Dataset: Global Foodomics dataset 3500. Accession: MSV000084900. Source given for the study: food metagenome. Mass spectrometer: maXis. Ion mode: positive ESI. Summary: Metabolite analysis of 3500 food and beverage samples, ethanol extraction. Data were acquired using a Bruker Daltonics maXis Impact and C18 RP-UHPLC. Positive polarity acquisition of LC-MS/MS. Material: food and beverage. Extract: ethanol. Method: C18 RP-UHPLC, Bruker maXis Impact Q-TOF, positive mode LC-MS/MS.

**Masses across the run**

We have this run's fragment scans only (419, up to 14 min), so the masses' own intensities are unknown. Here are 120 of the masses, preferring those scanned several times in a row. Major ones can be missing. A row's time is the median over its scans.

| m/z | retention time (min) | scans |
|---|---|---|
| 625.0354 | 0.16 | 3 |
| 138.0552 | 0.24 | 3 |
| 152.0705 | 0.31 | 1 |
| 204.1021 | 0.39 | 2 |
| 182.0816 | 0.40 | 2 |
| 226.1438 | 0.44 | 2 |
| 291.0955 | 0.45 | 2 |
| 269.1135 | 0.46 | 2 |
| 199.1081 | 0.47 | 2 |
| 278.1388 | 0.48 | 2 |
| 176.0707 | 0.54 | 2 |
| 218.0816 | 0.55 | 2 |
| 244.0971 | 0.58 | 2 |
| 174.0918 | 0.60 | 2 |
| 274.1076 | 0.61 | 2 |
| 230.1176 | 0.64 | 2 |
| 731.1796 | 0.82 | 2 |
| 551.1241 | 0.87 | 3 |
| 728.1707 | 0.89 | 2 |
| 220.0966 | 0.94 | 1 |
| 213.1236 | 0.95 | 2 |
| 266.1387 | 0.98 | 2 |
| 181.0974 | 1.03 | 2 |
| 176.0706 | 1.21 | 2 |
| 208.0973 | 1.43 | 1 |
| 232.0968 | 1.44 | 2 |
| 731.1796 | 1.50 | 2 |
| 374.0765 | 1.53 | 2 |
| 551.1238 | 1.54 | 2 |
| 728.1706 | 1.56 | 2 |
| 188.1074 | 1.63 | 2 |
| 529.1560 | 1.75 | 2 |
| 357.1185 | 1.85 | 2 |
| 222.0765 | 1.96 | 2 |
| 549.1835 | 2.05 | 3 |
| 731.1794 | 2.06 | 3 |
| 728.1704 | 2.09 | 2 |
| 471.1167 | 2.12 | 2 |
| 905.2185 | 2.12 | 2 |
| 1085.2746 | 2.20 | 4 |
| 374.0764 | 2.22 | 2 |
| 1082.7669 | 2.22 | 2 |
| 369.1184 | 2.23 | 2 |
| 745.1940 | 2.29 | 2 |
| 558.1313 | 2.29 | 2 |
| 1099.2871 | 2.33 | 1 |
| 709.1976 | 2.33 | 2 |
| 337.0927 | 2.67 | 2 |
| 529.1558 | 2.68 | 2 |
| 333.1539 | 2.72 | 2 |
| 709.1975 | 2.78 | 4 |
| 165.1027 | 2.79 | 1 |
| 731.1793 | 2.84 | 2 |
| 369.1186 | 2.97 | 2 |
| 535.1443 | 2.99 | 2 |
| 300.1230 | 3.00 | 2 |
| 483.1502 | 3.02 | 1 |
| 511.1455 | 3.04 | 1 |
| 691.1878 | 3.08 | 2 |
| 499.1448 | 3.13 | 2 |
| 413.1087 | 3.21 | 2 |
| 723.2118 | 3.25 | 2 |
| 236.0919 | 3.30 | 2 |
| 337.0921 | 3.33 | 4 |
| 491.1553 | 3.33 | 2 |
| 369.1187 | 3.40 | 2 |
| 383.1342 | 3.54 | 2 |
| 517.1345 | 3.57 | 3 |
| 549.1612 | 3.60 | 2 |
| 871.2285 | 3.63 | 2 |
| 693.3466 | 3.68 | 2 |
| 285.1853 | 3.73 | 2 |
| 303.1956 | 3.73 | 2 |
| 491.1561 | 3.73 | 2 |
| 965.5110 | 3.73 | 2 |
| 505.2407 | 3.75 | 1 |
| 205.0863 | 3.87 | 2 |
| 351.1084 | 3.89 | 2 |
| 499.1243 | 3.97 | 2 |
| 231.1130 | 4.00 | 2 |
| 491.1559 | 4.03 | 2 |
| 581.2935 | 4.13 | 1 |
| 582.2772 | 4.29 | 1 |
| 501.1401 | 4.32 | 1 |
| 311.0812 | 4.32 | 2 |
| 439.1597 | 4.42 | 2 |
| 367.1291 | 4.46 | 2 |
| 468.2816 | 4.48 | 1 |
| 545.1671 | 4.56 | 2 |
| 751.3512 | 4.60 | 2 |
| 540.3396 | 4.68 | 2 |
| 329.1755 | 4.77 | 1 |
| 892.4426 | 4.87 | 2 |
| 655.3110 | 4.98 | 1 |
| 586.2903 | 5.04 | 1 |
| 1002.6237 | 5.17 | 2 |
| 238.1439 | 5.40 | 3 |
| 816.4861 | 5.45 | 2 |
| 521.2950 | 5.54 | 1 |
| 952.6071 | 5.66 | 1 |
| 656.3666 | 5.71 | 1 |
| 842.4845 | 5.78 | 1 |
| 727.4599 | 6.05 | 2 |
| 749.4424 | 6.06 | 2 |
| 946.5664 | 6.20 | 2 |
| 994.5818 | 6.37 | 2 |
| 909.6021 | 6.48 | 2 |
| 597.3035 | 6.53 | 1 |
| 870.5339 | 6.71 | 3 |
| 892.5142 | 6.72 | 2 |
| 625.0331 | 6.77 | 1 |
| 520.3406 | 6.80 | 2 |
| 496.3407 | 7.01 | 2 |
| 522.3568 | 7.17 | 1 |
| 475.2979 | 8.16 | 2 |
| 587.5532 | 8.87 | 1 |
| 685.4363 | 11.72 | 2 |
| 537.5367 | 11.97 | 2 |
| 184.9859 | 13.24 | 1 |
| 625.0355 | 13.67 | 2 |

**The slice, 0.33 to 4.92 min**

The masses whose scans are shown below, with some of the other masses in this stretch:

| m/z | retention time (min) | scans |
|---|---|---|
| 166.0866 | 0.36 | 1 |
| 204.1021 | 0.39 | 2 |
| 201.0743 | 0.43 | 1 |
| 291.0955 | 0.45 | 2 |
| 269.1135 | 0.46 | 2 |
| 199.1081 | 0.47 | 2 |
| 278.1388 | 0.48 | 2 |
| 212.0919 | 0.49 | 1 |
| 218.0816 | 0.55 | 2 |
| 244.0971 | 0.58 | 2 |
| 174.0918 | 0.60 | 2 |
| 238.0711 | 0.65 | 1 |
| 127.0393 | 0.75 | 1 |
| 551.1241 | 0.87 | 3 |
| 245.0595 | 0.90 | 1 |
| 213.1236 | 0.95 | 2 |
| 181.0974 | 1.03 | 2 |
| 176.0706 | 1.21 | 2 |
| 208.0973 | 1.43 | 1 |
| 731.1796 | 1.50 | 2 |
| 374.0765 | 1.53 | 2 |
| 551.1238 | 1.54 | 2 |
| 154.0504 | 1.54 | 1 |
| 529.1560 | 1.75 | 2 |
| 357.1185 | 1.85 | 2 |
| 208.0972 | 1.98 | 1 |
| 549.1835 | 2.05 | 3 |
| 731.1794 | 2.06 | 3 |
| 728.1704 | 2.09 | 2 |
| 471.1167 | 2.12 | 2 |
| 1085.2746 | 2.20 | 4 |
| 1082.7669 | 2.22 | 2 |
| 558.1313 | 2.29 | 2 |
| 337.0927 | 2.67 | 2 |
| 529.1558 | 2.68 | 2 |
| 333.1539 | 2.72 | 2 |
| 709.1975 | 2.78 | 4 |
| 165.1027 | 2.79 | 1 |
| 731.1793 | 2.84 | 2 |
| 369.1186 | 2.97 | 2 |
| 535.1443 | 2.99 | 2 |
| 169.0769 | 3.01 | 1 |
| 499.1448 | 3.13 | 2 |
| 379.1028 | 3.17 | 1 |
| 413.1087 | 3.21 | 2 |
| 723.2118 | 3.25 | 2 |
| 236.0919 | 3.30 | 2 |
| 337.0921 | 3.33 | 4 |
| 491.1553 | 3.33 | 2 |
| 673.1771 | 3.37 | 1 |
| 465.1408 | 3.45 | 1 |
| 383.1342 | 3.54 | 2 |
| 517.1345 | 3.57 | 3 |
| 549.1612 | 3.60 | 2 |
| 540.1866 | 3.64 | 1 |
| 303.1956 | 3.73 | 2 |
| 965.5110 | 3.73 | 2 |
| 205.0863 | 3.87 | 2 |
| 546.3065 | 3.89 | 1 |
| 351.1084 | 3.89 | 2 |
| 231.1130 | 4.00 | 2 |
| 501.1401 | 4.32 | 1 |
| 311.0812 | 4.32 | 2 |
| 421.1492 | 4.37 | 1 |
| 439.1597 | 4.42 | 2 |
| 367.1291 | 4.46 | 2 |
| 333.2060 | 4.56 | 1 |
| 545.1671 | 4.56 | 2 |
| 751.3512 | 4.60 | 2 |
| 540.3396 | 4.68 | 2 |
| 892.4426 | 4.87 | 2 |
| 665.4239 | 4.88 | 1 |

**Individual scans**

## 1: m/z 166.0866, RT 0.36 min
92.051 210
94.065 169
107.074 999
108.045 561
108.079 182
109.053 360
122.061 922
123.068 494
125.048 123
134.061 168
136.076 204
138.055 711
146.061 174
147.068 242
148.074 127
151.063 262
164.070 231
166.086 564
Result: C9H12NO2+; most likely C9H11NO2 as [M+H]+. No structure assigned. Estimated probability 0.76.
Peaks:
  94.065: C6H8N+ (C3H4O2 lost)
  107.074: C7H9N+•
  108.045: C6H6NO+ (C3H6O lost)
  109.053: C6H7NO+•
  122.061: C7H8NO+ (C2H4O lost)
  123.068: C7H9NO+•
  125.048: C6H7NO2+•
  134.061: C8H8NO+ (CH4O lost)
  136.076: C8H10NO+ (CH2O lost)
  138.055: C7H8NO2+ (C2H4 lost)
  147.068: C9H9NO+•
  151.063: C8H9NO2+•
  166.086: precursor

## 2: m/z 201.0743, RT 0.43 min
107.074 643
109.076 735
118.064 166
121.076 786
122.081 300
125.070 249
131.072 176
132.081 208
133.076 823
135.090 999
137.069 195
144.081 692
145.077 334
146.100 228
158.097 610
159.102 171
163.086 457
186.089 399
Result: Fragments with one fitting formula: 133.076 C8H9N2+, 132.081 C9H10N+, 121.076 C7H9N2+, 109.076 C6H9N2+. Formula: undetermined. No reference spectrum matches.

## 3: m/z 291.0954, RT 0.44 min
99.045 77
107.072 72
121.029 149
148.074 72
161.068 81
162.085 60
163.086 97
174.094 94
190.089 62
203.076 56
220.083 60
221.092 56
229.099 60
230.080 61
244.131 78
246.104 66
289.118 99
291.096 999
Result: Composition C12H16N2NaO5+; not identified further. This ion alone may not settle the call.

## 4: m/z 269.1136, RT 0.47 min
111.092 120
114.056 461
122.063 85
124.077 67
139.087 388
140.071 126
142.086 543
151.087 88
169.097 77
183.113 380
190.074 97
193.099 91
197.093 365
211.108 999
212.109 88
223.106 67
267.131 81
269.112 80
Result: Tentative composition C12H17N2O5+. Estimated probability 0.69.
Peaks:
  111.092: C6H11N2+ (C6H6O5 lost)
  114.056: C5H8NO2+ (C7H9NO3 lost)
  139.087: C7H11N2O+ (C5H6O4 lost)
  140.071: C7H10NO2+ (C5H7NO3 lost)
  142.086: C7H12NO2+ (C5H5NO3 lost)
  151.087: C8H11N2O+ (C4H6O4 lost)
  169.097: C8H13N2O2+ (C4H4O3 lost)
  183.113: C9H15N2O2+ (C3H2O3 lost)
  197.093: C9H13N2O3+ (C3H4O2 lost)
  211.108: C10H15N2O3+ (C2H2O2 lost)
  269.112: precursor

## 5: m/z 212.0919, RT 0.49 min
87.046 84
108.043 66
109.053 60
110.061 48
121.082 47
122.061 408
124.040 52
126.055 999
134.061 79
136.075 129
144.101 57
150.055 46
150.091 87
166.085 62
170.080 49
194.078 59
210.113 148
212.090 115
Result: C10H14NO4+; most likely C10H13NO4 as [M+H]+. No structure assigned. A better scan would help confirm this. Estimated probability 0.72.
Peaks:
  110.061: C6H8NO+ (C4H6O3 lost)
  122.061: C7H8NO+ (C3H6O3 lost)
  124.040: C6H6NO2+ (C4H8O2 lost)
  126.055: C6H8NO2+ (C4H6O2 lost)
  134.061: C8H8NO+ (C2H6O3 lost)
  150.055: C8H8NO2+ (C2H6O2 lost)
  150.091: C9H12NO+ (CH2O3 lost)
  212.090: precursor

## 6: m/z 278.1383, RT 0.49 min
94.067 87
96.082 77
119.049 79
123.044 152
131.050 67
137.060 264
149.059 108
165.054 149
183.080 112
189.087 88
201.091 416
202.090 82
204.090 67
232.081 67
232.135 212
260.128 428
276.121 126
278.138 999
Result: C15H20NO4+; most likely C15H19NO4 as [M+H]+. No structure assigned. Estimated probability 0.76.
Peaks:
  96.082: C6H10N+ (C9H10O4 lost)
  119.049: C8H7O+ (C7H13NO3 lost)
  123.044: C7H7O2+ (C8H13NO2 lost)
  131.050: C9H7O+ (C6H13NO3 lost)
  137.060: C8H9O2+ (C7H11NO2 lost)
  165.054: C9H9O3+ (C6H11NO lost)
  183.080: C13H11O+
  201.091: C13H13O2+ (C2H7NO2 lost)
  232.135: C14H18NO2+ (CH2O2 lost)
  260.128: C15H18NO3+ (H2O lost)
  278.138: precursor

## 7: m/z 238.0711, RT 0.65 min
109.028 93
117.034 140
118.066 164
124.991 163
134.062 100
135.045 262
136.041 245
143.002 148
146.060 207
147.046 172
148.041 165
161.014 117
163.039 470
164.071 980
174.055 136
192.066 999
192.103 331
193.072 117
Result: Tentative composition C11H12NO5+. The call may need more than this one scan. Estimated probability 0.61.
Peaks:
  109.028: C6H5O2+ (C5H7NO3 lost)
  117.034: C8H5O+ (C3H7NO4 lost)
  118.066: C8H8N+ (C3H4O5 lost)
  146.060: C9H8NO+ (C2H4O4 lost)
  164.071: C9H10NO2+ (C2H2O3 lost)
  174.055: C10H8NO2+ (CH2O2 + H2O lost)
  192.066: C10H10NO3+ (CH2O2 lost)

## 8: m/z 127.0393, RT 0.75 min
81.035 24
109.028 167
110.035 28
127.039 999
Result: Composition C6H7O3+; not identified further. Estimated probability 1.00.
Peaks:
  109.028: C6H5O2+ (H2O lost)
  127.039: precursor

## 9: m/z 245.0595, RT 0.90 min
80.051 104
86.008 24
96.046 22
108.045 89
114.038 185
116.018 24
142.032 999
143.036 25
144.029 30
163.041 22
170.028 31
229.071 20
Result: C9H13N2O4S+; most likely C9H12N2O4S as [M+H]+. No structure assigned. Estimated probability 0.99. Class: Carboxylic acids and derivatives.
Peaks:
  108.045: C6H6NO+ (C3H7NO3S lost)
  114.038: C5H8NS+ (C4H5NO4 lost)
  142.032: C6H8NOS+ (C3H5NO3 lost)
Chance of each structure for C9H12N2O4S [M+H]+:
  O=C(O)CNC(=O)C1CSC2CCC(=O)N21 (in silico) 0.10
  O=C(O)CNC(=O)C12CCC(=O)N1CCS2 (in silico) 0.05
  not listed 0.85

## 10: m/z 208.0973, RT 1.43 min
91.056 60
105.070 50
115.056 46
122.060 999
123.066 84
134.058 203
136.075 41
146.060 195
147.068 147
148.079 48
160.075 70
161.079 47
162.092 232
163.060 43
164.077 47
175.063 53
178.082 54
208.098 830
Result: Composition C11H14NO3+; not identified further. This ion alone may not settle the call. Estimated probability 0.95.
Peaks:
  105.070: C8H9+ (C3H5NO3 lost)
  122.060: C7H8NO+ (C4H6O2 lost)
  136.075: C8H10NO+ (C3H4O2 lost)
  146.060: C9H8NO+ (C2H6O2 lost)
  147.068: C9H9NO+•
  162.092: C10H12NO+ (CH2O2 lost)
  208.098: precursor

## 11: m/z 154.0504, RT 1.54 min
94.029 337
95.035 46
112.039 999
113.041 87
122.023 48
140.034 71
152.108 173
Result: C7H8NO3+; most likely C7H7NO3 as [M+H]+. No structure assigned. Estimated probability 0.98.
Peaks:
  94.029: C5H4NO+ (C2H4O2 lost)
  112.039: C5H6NO2+ (C2H2O lost)
  122.023: C6H4NO2+ (CH4O lost)
  140.034: C6H6NO3+ (CH2 lost)

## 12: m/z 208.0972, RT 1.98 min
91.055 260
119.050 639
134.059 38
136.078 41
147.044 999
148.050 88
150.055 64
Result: Composition C11H14NO3+; not identified further. Estimated probability 1.00. Class: Cinnamic acids and derivatives.
Peaks:
  91.055: C7H7+ (C4H7NO3 lost)
  119.050: C8H7O+ (C3H7NO2 lost)
  147.044: C9H7O2+ (C2H7NO lost)
  150.055: C8H8NO2+ (C3H6O lost)

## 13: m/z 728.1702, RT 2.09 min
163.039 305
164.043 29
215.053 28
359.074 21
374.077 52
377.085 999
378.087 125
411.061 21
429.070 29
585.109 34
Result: Formula: undetermined. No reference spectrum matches.

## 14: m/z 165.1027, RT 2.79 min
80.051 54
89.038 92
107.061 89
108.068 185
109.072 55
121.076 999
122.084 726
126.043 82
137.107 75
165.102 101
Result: C9H13N2O+; most likely C9H12N2O as [M+H]+. No structure assigned. Estimated probability 0.96.
Peaks:
  89.038: C7H5+ (C2H8N2O lost)
  107.061: C6H7N2+ (C3H6O lost)
  108.068: C6H8N2+•
  121.076: C7H9N2+ (C2H4O lost)
  122.084: C7H10N2+•
  137.107: C8H13N2+ (CO lost)
  165.102: precursor
Chance of each structure for C9H12N2O [M+H]+:
  4-(2-methylpyrimidin-4-yl)butan-2-one, CC(=O)CCc1ccnc(C)n1 0.30
  4-(3-methylpyrazin-2-yl)butan-2-one, CC(=O)CCc1nccnc1C 0.11
  not listed 0.59

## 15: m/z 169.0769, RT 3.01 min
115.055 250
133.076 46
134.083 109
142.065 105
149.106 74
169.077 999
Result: C11H9N2+; most likely C11H8N2 as [M+H]+. No structure assigned. Estimated probability 0.90.
Peaks:
  115.055: C9H7+ (C2H2N2 lost)
  142.065: C10H8N+ (HCN lost)
  169.077: precursor
Chance of each structure for C11H8N2 [M+H]+:
  Norharman, c1ccc2c(c1)[nH]c1cnccc12 0.11
  Carboline, c1ccc2c(c1)[nH]c1ncccc12 0.06
  not listed 0.83

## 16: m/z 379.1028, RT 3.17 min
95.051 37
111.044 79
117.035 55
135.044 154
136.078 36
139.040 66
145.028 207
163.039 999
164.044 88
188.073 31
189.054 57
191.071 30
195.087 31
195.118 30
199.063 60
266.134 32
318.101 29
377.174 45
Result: Composition C18H19O9+; not identified further. Estimated probability 0.99.
Peaks:
  111.044: C6H7O2+
  135.044: C8H7O2+
  145.028: C9H5O2+
Chance of each structure for C18H20O10 [M+H-H2O]+:
  CC(=O)OC1CC(O)(C(=O)O)CC(OC(=O)C=Cc2ccc(O)c(O)c2)C1O 0.23
  CC(=O)OC1C(O)CC(O)(C(=O)O)CC1OC(=O)C=Cc1ccc(O)c(O)c1 0.20
  not listed 0.57

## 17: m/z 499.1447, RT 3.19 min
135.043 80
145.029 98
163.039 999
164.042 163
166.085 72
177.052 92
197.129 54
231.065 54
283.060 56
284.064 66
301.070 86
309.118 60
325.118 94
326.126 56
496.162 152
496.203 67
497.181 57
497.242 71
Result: Tentative composition C22H27O13+. Estimated probability 0.56.
Peaks:
  145.029: C9H5O2+
  231.065: C13H11O4+
  309.118: C12H21O9+ (C10H6O4 lost)

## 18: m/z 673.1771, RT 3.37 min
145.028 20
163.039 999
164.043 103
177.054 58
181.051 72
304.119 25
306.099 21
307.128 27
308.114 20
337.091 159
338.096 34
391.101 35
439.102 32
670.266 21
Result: Composition C32H33O16+; not identified further. This ion alone may not settle the call. Estimated probability 0.93.
Peaks:
  177.054: C10H9O3+
  181.051: C9H9O4+

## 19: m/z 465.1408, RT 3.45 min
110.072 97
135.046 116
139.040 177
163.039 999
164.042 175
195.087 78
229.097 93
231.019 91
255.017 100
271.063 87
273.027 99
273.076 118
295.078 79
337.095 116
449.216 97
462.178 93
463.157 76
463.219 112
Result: Fragments with one fitting formula: 139.040 C7H7O3+, 110.072 C5H8N3+. Formula: undetermined. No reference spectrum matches.

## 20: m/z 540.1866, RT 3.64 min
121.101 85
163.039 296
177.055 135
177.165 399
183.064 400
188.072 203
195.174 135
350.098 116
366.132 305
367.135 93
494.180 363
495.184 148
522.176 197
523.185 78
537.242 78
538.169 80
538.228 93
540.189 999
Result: Mass differences fit H2O to 522.176. Fragments with one fitting formula: 121.101 C9H13+. Formula: undetermined. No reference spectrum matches.

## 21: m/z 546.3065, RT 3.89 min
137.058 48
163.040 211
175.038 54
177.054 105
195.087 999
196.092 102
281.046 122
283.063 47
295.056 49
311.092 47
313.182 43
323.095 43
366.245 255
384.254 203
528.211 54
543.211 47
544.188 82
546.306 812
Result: Mass differences fit C6H10O5 to 384.254, C6H12O6 to 366.245. Formula: undetermined. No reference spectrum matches.

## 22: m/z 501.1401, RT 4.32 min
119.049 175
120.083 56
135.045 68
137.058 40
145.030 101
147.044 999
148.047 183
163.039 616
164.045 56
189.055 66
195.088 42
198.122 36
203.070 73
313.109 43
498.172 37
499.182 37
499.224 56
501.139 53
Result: C25H25O11+; most likely C25H24O11 as [M+H]+. No structure assigned. Estimated probability 0.97. Class: Organooxygen compounds.
Peaks:
  119.049: C8H7O+
  135.045: C8H7O2+
  145.030: C9H5O2+
  147.044: C9H7O2+
  189.055: C11H9O3+
  313.109: C18H17O5+ (C7H8O6 lost)
  501.139: precursor
Chance of each structure for C25H24O11 [M+H]+:
  O=C(C=Cc1ccc(O)c(O)c1)OC1CC(O)(C(=O)O)CC(O)C1OC(=O)C=Cc1ccc(O)cc1 0.06
  O=C(C=Cc1cccc(O)c1)OC1CC(O)(C(=O)O)CC(O)C1OC(=O)C=Cc1ccc(O)c(O)c1 0.06
  not listed 0.88

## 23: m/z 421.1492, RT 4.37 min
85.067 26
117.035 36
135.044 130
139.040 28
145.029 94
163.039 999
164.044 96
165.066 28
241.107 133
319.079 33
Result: Composition C21H25O9+; not identified further. Estimated probability 0.99.
Peaks:
  135.044: C8H7O2+
  145.029: C9H5O2+
  241.107: C12H17O5+ (C9H8O4 lost)

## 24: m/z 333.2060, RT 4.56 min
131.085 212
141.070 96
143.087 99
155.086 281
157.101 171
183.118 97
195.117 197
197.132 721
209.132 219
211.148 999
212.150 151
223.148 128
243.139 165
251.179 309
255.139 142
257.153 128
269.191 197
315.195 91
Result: C20H29O4+; most likely C20H28O4 as [M+H]+. No structure assigned. Estimated probability 0.95.
Peaks:
  131.085: C10H11+
  141.070: C11H9+ (C9H20O4 lost)
  155.086: C12H11+ (C8H18O4 lost)
  157.101: C12H13+ (C8H16O4 lost)
  197.132: C15H17+ (C5H12O4 lost)
  211.148: C16H19+ (C4H10O4 lost)
  223.148: C17H19+
  243.139: C16H19O2+ (C4H10O2 lost)
  251.179: C19H23+
  255.139: C17H19O2+
  257.153: C17H21O2+ (C3H8O2 lost)
  269.191: C19H25O+ (CH2O2 + H2O lost)
  315.195: C20H27O3+ (H2O lost)
Chance of each structure for C20H28O4 [M+H]+:
  CC(C)(O)c1ccc2c(c1)C(O)CC1C(C)(C(=O)O)CCCC21C 0.15
  CC(C)(O)c1ccc2c(c1)CCC1C(C)(C(=O)O)CCC(O)C21C 0.07
  1beta,7beta-Dihydroxydehydroabietic acid, CC(C)c1ccc2c(c1)C(O)CC1C(C)(C(=O)O)CCC(O)C21C 0.04
  not listed 0.74

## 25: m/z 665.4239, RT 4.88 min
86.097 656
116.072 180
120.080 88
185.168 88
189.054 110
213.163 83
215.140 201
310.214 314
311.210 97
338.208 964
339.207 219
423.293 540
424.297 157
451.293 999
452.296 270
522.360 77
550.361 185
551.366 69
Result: C33H57N6O8+; most likely C33H56N6O8 as [M+H]+. No structure assigned. Estimated probability 0.96.
Peaks:
  86.097: C5H12N+
  116.072: C5H10NO2+
  189.054: C9H7N3O2+•
  213.163: C16H21+
  215.140: C10H19N2O3+
  338.208: C17H28N3O4+
  423.293: C17H39N6O6+
  451.293: C23H39N4O5+
  550.361: C28H48N5O6+ (C5H9NO2 lost)

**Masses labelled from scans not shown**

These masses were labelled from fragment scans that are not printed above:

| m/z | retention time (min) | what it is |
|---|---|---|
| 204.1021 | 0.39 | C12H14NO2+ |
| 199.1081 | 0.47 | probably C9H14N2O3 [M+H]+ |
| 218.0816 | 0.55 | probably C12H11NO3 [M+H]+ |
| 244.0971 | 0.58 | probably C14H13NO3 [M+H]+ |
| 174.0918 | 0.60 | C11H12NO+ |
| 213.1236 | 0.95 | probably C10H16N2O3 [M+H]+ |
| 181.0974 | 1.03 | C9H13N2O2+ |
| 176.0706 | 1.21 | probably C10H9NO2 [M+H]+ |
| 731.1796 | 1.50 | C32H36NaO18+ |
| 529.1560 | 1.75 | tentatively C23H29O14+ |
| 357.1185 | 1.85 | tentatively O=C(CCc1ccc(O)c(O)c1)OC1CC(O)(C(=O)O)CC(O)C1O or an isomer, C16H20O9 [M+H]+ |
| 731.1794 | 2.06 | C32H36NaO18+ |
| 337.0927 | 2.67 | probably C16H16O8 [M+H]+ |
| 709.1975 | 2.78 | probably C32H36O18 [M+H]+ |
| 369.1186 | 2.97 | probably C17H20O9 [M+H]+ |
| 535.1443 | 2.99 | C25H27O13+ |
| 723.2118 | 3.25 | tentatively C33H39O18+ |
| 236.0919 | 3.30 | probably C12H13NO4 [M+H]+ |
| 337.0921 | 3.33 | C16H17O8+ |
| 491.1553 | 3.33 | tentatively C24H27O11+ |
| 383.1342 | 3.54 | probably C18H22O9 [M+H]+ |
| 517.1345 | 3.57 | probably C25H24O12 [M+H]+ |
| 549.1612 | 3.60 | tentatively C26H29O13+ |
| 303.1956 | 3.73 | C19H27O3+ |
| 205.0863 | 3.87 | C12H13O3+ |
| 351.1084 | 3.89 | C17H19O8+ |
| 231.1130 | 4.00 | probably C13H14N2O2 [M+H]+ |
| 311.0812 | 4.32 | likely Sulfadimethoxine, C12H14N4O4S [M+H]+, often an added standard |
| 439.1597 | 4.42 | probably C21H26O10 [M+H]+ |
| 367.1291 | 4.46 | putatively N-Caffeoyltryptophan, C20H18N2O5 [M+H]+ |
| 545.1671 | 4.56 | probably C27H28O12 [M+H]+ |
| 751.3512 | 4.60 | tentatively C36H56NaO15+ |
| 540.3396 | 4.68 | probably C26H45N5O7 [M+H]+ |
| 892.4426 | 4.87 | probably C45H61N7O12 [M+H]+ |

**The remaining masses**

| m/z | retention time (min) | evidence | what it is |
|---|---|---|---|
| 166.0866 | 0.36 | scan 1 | probably C9H11NO2 [M+H]+ |
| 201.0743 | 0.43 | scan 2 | unknown |
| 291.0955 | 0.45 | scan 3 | probably C12H16N2NaO5+ |
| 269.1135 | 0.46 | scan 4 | tentatively C12H17N2O5+ |
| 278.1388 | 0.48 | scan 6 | probably C15H19NO4 [M+H]+ |
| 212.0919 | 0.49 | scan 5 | probably C10H13NO4 [M+H]+ |
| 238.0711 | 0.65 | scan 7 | tentatively C11H12NO5+ |
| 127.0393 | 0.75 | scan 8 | C6H7O3+ |
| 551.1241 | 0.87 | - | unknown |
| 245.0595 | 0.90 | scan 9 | probably C9H12N2O4S [M+H]+ |
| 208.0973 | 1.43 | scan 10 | probably C11H14NO3+ |
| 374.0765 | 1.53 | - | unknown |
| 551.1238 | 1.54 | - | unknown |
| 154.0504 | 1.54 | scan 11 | probably C7H7NO3 [M+H]+ |
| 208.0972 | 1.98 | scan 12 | C11H14NO3+ |
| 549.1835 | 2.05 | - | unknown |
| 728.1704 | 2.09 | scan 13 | unknown |
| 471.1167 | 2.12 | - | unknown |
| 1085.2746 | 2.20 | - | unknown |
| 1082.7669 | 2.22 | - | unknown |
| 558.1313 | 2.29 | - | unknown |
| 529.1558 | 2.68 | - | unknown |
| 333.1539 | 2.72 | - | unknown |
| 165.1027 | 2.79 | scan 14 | probably C9H12N2O [M+H]+ |
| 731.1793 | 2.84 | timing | probably [M+Na]+ of the molecule that gives 709.1975 (C32H36O18) |
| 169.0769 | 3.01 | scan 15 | probably C11H8N2 [M+H]+ |
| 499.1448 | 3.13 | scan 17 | tentatively C22H27O13+ |
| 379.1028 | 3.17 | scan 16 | C18H19O9+ |
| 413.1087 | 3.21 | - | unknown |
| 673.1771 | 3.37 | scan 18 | probably C32H33O16+ |
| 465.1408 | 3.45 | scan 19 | unknown |
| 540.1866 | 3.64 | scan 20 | unknown |
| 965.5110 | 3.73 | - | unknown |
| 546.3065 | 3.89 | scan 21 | unknown |
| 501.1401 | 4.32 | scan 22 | probably C25H24O11 [M+H]+ |
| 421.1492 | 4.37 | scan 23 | C21H25O9+ |
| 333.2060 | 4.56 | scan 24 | probably C20H28O4 [M+H]+ |
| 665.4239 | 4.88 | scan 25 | probably C33H56N6O8 [M+H]+ |

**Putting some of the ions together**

- At 2.78 min, 2 masses probably come from one molecule, C32H36O18: 709.1975 [M+H]+ and 731.1793 [M+Na]+.